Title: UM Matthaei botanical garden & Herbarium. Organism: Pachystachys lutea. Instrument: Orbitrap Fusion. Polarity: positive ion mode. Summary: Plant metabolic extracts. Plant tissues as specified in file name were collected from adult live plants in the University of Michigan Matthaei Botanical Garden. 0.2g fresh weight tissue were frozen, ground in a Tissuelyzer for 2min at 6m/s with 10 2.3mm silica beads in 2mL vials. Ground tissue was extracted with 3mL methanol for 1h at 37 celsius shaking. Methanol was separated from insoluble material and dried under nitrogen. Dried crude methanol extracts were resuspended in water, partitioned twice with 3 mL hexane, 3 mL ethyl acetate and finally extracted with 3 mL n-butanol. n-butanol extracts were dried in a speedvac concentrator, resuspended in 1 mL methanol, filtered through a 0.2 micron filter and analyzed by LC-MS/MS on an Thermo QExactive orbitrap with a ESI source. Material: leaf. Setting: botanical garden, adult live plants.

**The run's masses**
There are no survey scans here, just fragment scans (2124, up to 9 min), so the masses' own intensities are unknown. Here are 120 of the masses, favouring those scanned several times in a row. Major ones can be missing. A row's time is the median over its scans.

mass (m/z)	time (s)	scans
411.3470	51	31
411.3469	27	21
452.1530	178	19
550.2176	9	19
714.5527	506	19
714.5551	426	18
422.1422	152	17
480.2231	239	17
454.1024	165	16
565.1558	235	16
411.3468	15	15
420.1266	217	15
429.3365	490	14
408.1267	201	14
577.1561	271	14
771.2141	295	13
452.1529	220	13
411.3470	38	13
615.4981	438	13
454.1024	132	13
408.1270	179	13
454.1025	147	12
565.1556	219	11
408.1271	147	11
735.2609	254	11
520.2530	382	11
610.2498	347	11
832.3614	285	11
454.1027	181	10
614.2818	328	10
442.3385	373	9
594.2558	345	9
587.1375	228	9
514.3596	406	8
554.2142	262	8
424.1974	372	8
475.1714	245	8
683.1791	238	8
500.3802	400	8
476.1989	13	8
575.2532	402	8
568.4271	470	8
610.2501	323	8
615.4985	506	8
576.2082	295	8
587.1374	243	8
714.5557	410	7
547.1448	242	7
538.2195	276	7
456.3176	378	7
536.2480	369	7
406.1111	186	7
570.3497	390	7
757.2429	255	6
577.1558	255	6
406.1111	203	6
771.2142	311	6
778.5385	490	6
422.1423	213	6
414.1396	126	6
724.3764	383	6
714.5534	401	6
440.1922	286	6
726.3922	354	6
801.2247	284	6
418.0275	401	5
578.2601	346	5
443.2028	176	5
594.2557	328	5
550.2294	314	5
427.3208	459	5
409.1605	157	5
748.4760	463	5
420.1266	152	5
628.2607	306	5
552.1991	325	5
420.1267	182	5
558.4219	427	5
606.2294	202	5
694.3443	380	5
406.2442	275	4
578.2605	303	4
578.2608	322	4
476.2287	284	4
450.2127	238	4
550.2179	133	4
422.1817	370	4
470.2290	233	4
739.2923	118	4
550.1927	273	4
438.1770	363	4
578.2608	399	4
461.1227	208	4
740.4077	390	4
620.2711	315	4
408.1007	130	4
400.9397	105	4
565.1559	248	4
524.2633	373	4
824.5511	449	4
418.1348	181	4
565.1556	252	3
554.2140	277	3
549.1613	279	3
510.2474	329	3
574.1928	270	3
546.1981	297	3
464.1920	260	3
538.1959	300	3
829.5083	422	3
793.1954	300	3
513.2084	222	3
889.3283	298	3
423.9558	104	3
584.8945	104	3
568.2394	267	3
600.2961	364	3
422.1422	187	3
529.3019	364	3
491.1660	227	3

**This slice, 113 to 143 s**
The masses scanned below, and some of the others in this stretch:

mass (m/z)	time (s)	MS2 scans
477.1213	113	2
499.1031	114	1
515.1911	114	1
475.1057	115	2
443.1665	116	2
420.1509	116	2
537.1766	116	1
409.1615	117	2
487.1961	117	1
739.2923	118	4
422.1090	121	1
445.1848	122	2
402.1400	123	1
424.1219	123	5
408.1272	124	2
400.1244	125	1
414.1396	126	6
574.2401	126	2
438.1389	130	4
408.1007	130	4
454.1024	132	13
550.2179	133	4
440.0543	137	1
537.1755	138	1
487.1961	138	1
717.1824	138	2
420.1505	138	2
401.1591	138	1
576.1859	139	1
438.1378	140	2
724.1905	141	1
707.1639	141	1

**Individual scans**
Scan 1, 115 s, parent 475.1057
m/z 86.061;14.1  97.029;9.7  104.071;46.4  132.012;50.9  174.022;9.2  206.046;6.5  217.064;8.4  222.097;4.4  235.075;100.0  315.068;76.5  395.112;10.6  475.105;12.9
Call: Small ions: 104.071 C4H10NO2+, 97.029 C5H5O2+, 86.061 C4H8NO+.

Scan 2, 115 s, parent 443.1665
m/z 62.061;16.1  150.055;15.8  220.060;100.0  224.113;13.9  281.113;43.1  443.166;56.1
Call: Best ion formula, uncertain: C19H27N2O10+. This ion alone may not settle the call.
Annotated peaks:
m/z 62.061 C2H8NO+
m/z 150.055 C8H8NO2+
m/z 220.060 C11H10NO4+
m/z 224.113 C8H18NO6+
m/z 281.113 C13H17N2O5+
m/z 443.166 C19H27N2O10+ precursor

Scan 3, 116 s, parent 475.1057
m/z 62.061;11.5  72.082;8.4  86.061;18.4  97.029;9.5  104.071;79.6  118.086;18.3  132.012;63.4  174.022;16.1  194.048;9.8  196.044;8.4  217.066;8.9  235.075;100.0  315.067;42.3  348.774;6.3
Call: Small ions: 118.086 C5H12NO2+, 104.071 C4H10NO2+, 97.029 C5H5O2+, 86.061 C4H8NO+, 72.082 C4H10N+, 62.061 C2H8NO+.

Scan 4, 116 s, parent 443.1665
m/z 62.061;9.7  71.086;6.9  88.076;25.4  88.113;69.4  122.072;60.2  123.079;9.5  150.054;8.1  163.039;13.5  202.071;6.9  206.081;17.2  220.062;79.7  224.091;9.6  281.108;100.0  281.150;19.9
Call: Small ions: 122.072 C6H8N3+, 88.113 C5H14N+, 88.076 C4H10NO+, 71.086 C5H11+, 62.061 C2H8NO+.

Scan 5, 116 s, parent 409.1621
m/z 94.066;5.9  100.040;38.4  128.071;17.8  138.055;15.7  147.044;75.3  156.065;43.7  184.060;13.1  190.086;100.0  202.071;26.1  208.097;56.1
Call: Small ions: 156.065 C7H10NO3+, 138.055 C7H8NO2+, 128.071 C6H10NO2+, 100.040 C4H6NO2+, 94.066 C6H8N+. Candidate ion formulas, none certain: C19H25N2O8+ 0.21.

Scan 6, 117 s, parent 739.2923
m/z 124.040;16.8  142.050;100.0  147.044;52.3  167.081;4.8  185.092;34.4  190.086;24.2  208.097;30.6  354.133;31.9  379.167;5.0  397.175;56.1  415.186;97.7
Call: Precursor loses C12H20O10 to 415.186. Small ions: 142.050 C6H8NO3+, 124.040 C6H6NO2+. Candidate ion formulas, none certain: C34H47N2O16+ 0.48.

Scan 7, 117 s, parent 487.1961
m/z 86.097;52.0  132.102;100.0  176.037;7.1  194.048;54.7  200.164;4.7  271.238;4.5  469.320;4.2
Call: Small ions: 132.102 C6H14NO2+, 86.097 C5H12N+. Commonly read as 86.097 (leucine or isoleucine immonium), though other structures fit.

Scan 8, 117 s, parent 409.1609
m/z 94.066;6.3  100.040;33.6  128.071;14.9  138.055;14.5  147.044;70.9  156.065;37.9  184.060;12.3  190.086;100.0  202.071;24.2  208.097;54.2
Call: Candidate ion formulas, none certain: C19H25N2O8+ 0.71. The first would be C19H24N2O8 as [M+H]+. If C19H25N2O8+: assigned ions: 208.097 C11H14NO3+, 202.071 C8H12NO5+, 190.086 C11H12NO2+, 184.060 C8H10NO4+, 156.065 C7H10NO3+, 147.044 C9H7O2+, 138.055 C7H8NO2+, 128.071 C6H10NO2+, 100.040 C4H6NO2+, 94.066 C6H8N+.

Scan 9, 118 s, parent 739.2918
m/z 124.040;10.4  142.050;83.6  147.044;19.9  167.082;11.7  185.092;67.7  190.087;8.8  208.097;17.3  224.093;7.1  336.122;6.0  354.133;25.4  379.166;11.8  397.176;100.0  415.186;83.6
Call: Precursor loses C12H20O10 to 415.186. Small ions: 167.082 C8H11N2O2+, 142.050 C6H8NO3+, 124.040 C6H6NO2+. Candidate ion formulas, none certain: C34H47N2O16+ 0.40.

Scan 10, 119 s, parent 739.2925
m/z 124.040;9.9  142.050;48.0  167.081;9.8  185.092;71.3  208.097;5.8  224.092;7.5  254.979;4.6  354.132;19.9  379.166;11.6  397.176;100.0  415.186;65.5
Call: Precursor loses C12H20O10 to 415.186. Candidate ion formulas, none certain: C34H47N2O16+ 0.53. If C34H47N2O16+: fragment formulas: 415.186 C22H27N2O6+, 397.176 C22H25N2O5+, 379.166 C22H23N2O4+, 224.092 C11H14NO4+, 208.097 C11H14NO3+, 185.092 C8H13N2O3+, 167.081 C8H11N2O2+, 142.050 C6H8NO3+, 124.040 C6H6NO2+.

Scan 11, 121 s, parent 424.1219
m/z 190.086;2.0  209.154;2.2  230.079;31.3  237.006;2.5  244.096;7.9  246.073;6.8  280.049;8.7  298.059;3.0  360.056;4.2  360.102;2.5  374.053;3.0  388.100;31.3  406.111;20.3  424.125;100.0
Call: Precursor loses H2O to 406.111, 2 H2O to 388.100.

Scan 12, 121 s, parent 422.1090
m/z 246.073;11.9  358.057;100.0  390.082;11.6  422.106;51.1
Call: Precursor loses CH4O to 390.082. Candidate ion formulas, none certain: C14H25NNaO10S+ 0.14.

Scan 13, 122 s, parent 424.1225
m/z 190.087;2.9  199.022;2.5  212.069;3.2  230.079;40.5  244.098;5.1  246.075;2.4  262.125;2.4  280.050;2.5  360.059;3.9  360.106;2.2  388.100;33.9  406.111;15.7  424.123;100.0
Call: Ion C17H23NNaO10+, likely [M+Na]+ of C17H23NO10; structure open.
Annotated peaks:
m/z 190.087 C11H12NO2+
m/z 199.022 C6H8NaO6+
m/z 212.069 C11H11NNaO2+
m/z 230.079 C11H13NNaO3+
m/z 244.098 C14H14NO3+
m/z 246.075 C11H13NNaO4+
m/z 360.106 C16H19NNaO7+ (CH2O2 + H2O lost)
m/z 406.111 C17H21NNaO9+ (H2O lost)
m/z 424.123 C17H23NNaO10+ precursor

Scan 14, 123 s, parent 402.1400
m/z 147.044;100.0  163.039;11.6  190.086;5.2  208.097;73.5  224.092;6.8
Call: Best ion formula, uncertain: C17H24NO10+.
Annotated peaks:
m/z 147.044 C9H7O2+
m/z 163.039 C9H7O3+
m/z 190.086 C11H12NO2+
m/z 208.097 C11H14NO3+
m/z 224.092 C11H14NO4+

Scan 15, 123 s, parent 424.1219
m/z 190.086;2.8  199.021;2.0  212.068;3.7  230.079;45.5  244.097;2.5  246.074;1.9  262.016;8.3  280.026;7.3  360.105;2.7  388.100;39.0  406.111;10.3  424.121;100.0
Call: Ion C17H23NNaO10+, likely [M+Na]+ of C17H23NO10; structure open.
Annotated peaks:
m/z 190.086 C11H12NO2+
m/z 199.021 C6H8NaO6+
m/z 212.068 C11H11NNaO2+
m/z 230.079 C11H13NNaO3+
m/z 244.097 C14H14NO3+
m/z 246.074 C11H13NNaO4+
m/z 360.105 C16H19NNaO7+ (CH2O2 + H2O lost)
m/z 406.111 C17H21NNaO9+ (H2O lost)
m/z 424.121 C17H23NNaO10+ precursor

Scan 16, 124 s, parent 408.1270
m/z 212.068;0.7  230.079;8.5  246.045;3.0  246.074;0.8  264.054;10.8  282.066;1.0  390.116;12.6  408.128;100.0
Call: Best ion formula, uncertain: C17H23NNaO9+.
Annotated peaks:
m/z 212.068 C11H11NNaO2+
m/z 230.079 C11H13NNaO3+
m/z 246.074 C11H13NNaO4+
m/z 390.116 C17H21NNaO8+ (H2O lost)
m/z 408.128 C17H23NNaO9+ precursor
Chance of each structure for C17H23NO9 [M+Na]+:
CC(=O)NC(Cc1ccccc1)C(=O)OC(=O)C(O)C(O)C(O)C(O)CO 0.05
CC(=O)NC(Cc1ccccc1)C(=O)OCC(O)C(O)C(O)C(O)C(=O)O (in silico) 0.05
none of these 0.90

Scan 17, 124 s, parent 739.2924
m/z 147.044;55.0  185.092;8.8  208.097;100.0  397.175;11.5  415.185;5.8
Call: Candidate ion formulas, none certain: C34H47N2O16+ 0.53. If C34H47N2O16+: peaks explained: 415.185 C22H27N2O6+, 397.175 C22H25N2O5+, 208.097 C11H14NO3+, 185.092 C8H13N2O3+, 147.044 C9H7O2+.

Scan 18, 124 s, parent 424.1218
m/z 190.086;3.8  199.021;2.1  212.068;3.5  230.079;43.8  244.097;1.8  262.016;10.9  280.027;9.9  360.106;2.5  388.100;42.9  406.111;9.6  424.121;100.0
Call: Ion C17H23NNaO10+, likely [M+Na]+ of C17H23NO10; structure open.
Annotated peaks:
m/z 190.086 C11H12NO2+
m/z 199.021 C6H8NaO6+
m/z 212.068 C11H11NNaO2+
m/z 230.079 C11H13NNaO3+
m/z 244.097 C14H14NO3+
m/z 262.016 C6H9NNaO9+
m/z 280.027 C6H11NNaO10+
m/z 360.106 C16H19NNaO7+ (CH2O2 + H2O lost)
m/z 406.111 C17H21NNaO9+ (H2O lost)
m/z 424.121 C17H23NNaO10+ precursor

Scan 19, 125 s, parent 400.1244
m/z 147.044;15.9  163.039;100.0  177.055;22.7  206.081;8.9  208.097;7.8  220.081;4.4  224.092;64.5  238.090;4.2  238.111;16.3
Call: Best ion formula, uncertain: C17H22NO10+.
Annotated peaks:
m/z 147.044 C9H7O2+
m/z 163.039 C9H7O3+
m/z 177.055 C10H9O3+
m/z 206.081 C11H12NO3+
m/z 208.097 C11H14NO3+
m/z 220.081 C8H14NO6+
m/z 224.092 C11H14NO4+

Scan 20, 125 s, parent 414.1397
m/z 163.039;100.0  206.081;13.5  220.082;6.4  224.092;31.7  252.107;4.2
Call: The ion is C18H24NO10+. Class: Organooxygen compounds.
Annotated peaks:
m/z 163.039 C9H7O3+
m/z 206.081 C11H12NO3+
m/z 220.082 C8H14NO6+
m/z 224.092 C11H14NO4+
m/z 252.107 C9H18NO7+

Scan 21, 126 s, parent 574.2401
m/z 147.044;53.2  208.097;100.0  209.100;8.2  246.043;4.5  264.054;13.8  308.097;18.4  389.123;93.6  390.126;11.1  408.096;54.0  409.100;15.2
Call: Best ion formula, uncertain: C28H36N3O10+. This ion alone may not settle the call.
Annotated peaks:
m/z 147.044 C9H7O2+
m/z 208.097 C11H14NO3+
m/z 264.054 C15H8N2O3+•
m/z 389.123 C20H21O8+

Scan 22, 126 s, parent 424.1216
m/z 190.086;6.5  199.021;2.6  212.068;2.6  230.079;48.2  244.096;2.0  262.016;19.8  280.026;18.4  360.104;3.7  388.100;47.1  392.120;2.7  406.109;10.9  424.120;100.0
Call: Ion C17H23NNaO10+, likely [M+Na]+ of C17H23NO10; structure open.
Annotated peaks:
m/z 190.086 C11H12NO2+
m/z 199.021 C6H8NaO6+
m/z 212.068 C11H11NNaO2+
m/z 230.079 C11H13NNaO3+
m/z 244.096 C14H14NO3+
m/z 262.016 C6H9NNaO9+
m/z 424.120 C17H23NNaO10+ precursor

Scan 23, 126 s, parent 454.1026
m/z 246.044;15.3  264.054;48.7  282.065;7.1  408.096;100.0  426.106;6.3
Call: Likely metal adduct ion.

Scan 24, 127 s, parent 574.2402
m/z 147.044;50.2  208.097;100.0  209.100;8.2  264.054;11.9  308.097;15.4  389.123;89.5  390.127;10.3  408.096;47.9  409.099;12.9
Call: Best ion formula, uncertain: C28H36N3O10+. This ion alone may not settle the call.
Annotated peaks:
m/z 147.044 C9H7O2+
m/z 208.097 C11H14NO3+
m/z 264.054 C15H8N2O3+•
m/z 389.123 C20H21O8+

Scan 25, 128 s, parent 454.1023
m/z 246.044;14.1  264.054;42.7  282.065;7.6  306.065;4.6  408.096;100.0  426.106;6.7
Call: Likely metal adduct ion.

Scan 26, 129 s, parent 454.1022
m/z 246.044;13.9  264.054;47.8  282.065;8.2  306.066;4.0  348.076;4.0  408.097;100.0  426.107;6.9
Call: Likely metal adduct ion.

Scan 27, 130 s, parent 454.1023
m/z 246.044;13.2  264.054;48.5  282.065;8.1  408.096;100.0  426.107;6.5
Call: Likely metal adduct ion.

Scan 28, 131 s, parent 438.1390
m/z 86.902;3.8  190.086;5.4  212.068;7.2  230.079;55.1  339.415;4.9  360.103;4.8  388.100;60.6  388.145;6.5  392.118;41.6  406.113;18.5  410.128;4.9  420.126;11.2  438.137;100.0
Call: Precursor loses CH4O to 406.113. Candidate ion formulas, none certain: C20H23F2N3O4P+ 0.09.

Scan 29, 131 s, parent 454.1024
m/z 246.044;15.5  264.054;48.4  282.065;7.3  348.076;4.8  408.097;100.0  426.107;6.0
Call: Likely metal adduct ion.

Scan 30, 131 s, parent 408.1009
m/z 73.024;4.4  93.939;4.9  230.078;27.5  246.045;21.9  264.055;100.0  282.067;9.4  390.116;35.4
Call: Best ion formula, uncertain: C19H19O10+. What was isolated is the M+1 isotope of that ion.

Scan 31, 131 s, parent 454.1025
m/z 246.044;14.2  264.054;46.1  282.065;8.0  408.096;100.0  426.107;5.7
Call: Likely metal adduct ion.

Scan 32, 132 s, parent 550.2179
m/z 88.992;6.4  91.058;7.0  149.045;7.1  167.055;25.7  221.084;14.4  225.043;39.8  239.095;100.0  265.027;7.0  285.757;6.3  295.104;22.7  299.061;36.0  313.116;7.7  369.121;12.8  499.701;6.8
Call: Likely siloxane background ion.

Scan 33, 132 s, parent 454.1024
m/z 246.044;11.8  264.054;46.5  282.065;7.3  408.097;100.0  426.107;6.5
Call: Likely metal adduct ion.

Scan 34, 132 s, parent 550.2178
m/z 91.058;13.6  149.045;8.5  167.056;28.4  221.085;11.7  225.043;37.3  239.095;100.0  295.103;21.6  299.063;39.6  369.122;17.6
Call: Likely siloxane background ion.

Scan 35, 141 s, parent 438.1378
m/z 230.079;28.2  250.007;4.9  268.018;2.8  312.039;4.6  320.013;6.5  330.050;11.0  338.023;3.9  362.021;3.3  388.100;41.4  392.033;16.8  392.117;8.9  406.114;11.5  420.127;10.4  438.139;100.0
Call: Ion C18H25NNaO10+, likely [M+Na]+ of C18H25NO10; structure open. This ion alone may not settle the call.
Annotated peaks:
m/z 230.079 C11H13NNaO3+
m/z 420.127 C18H23NNaO9+ (H2O lost)
m/z 438.139 C18H25NNaO10+ precursor

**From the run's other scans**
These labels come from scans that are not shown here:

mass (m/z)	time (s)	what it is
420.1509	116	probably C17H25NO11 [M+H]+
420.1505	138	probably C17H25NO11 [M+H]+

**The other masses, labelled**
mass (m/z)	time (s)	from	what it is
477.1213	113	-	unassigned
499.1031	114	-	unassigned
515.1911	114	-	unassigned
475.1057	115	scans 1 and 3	unassigned
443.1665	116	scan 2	tentatively C19H27N2O10+
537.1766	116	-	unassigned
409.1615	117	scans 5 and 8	unassigned
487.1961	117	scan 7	unassigned
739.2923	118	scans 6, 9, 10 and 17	unassigned
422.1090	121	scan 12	unassigned
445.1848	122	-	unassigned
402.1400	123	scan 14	tentatively C17H24NO10+
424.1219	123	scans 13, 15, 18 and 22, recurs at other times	probably C17H23NO10 [M+Na]+ (perhaps background, or a peak's tail)
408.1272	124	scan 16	tentatively C17H23NNaO9+
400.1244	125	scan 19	tentatively C17H22NO10+
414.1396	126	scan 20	C18H24NO10+
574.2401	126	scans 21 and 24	tentatively C28H36N3O10+
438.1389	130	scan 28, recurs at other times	unassigned (perhaps background, or a peak's tail)
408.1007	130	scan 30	perhaps an isotope peak of C19H19O10+
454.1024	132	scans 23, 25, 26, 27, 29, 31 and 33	probably a metal adduct ion
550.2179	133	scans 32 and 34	probably a siloxane background ion
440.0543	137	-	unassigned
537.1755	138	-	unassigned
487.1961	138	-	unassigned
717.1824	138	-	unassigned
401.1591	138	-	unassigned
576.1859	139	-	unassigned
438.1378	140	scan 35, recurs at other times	probably C18H25NO10 [M+Na]+ (perhaps background, or a peak's tail)
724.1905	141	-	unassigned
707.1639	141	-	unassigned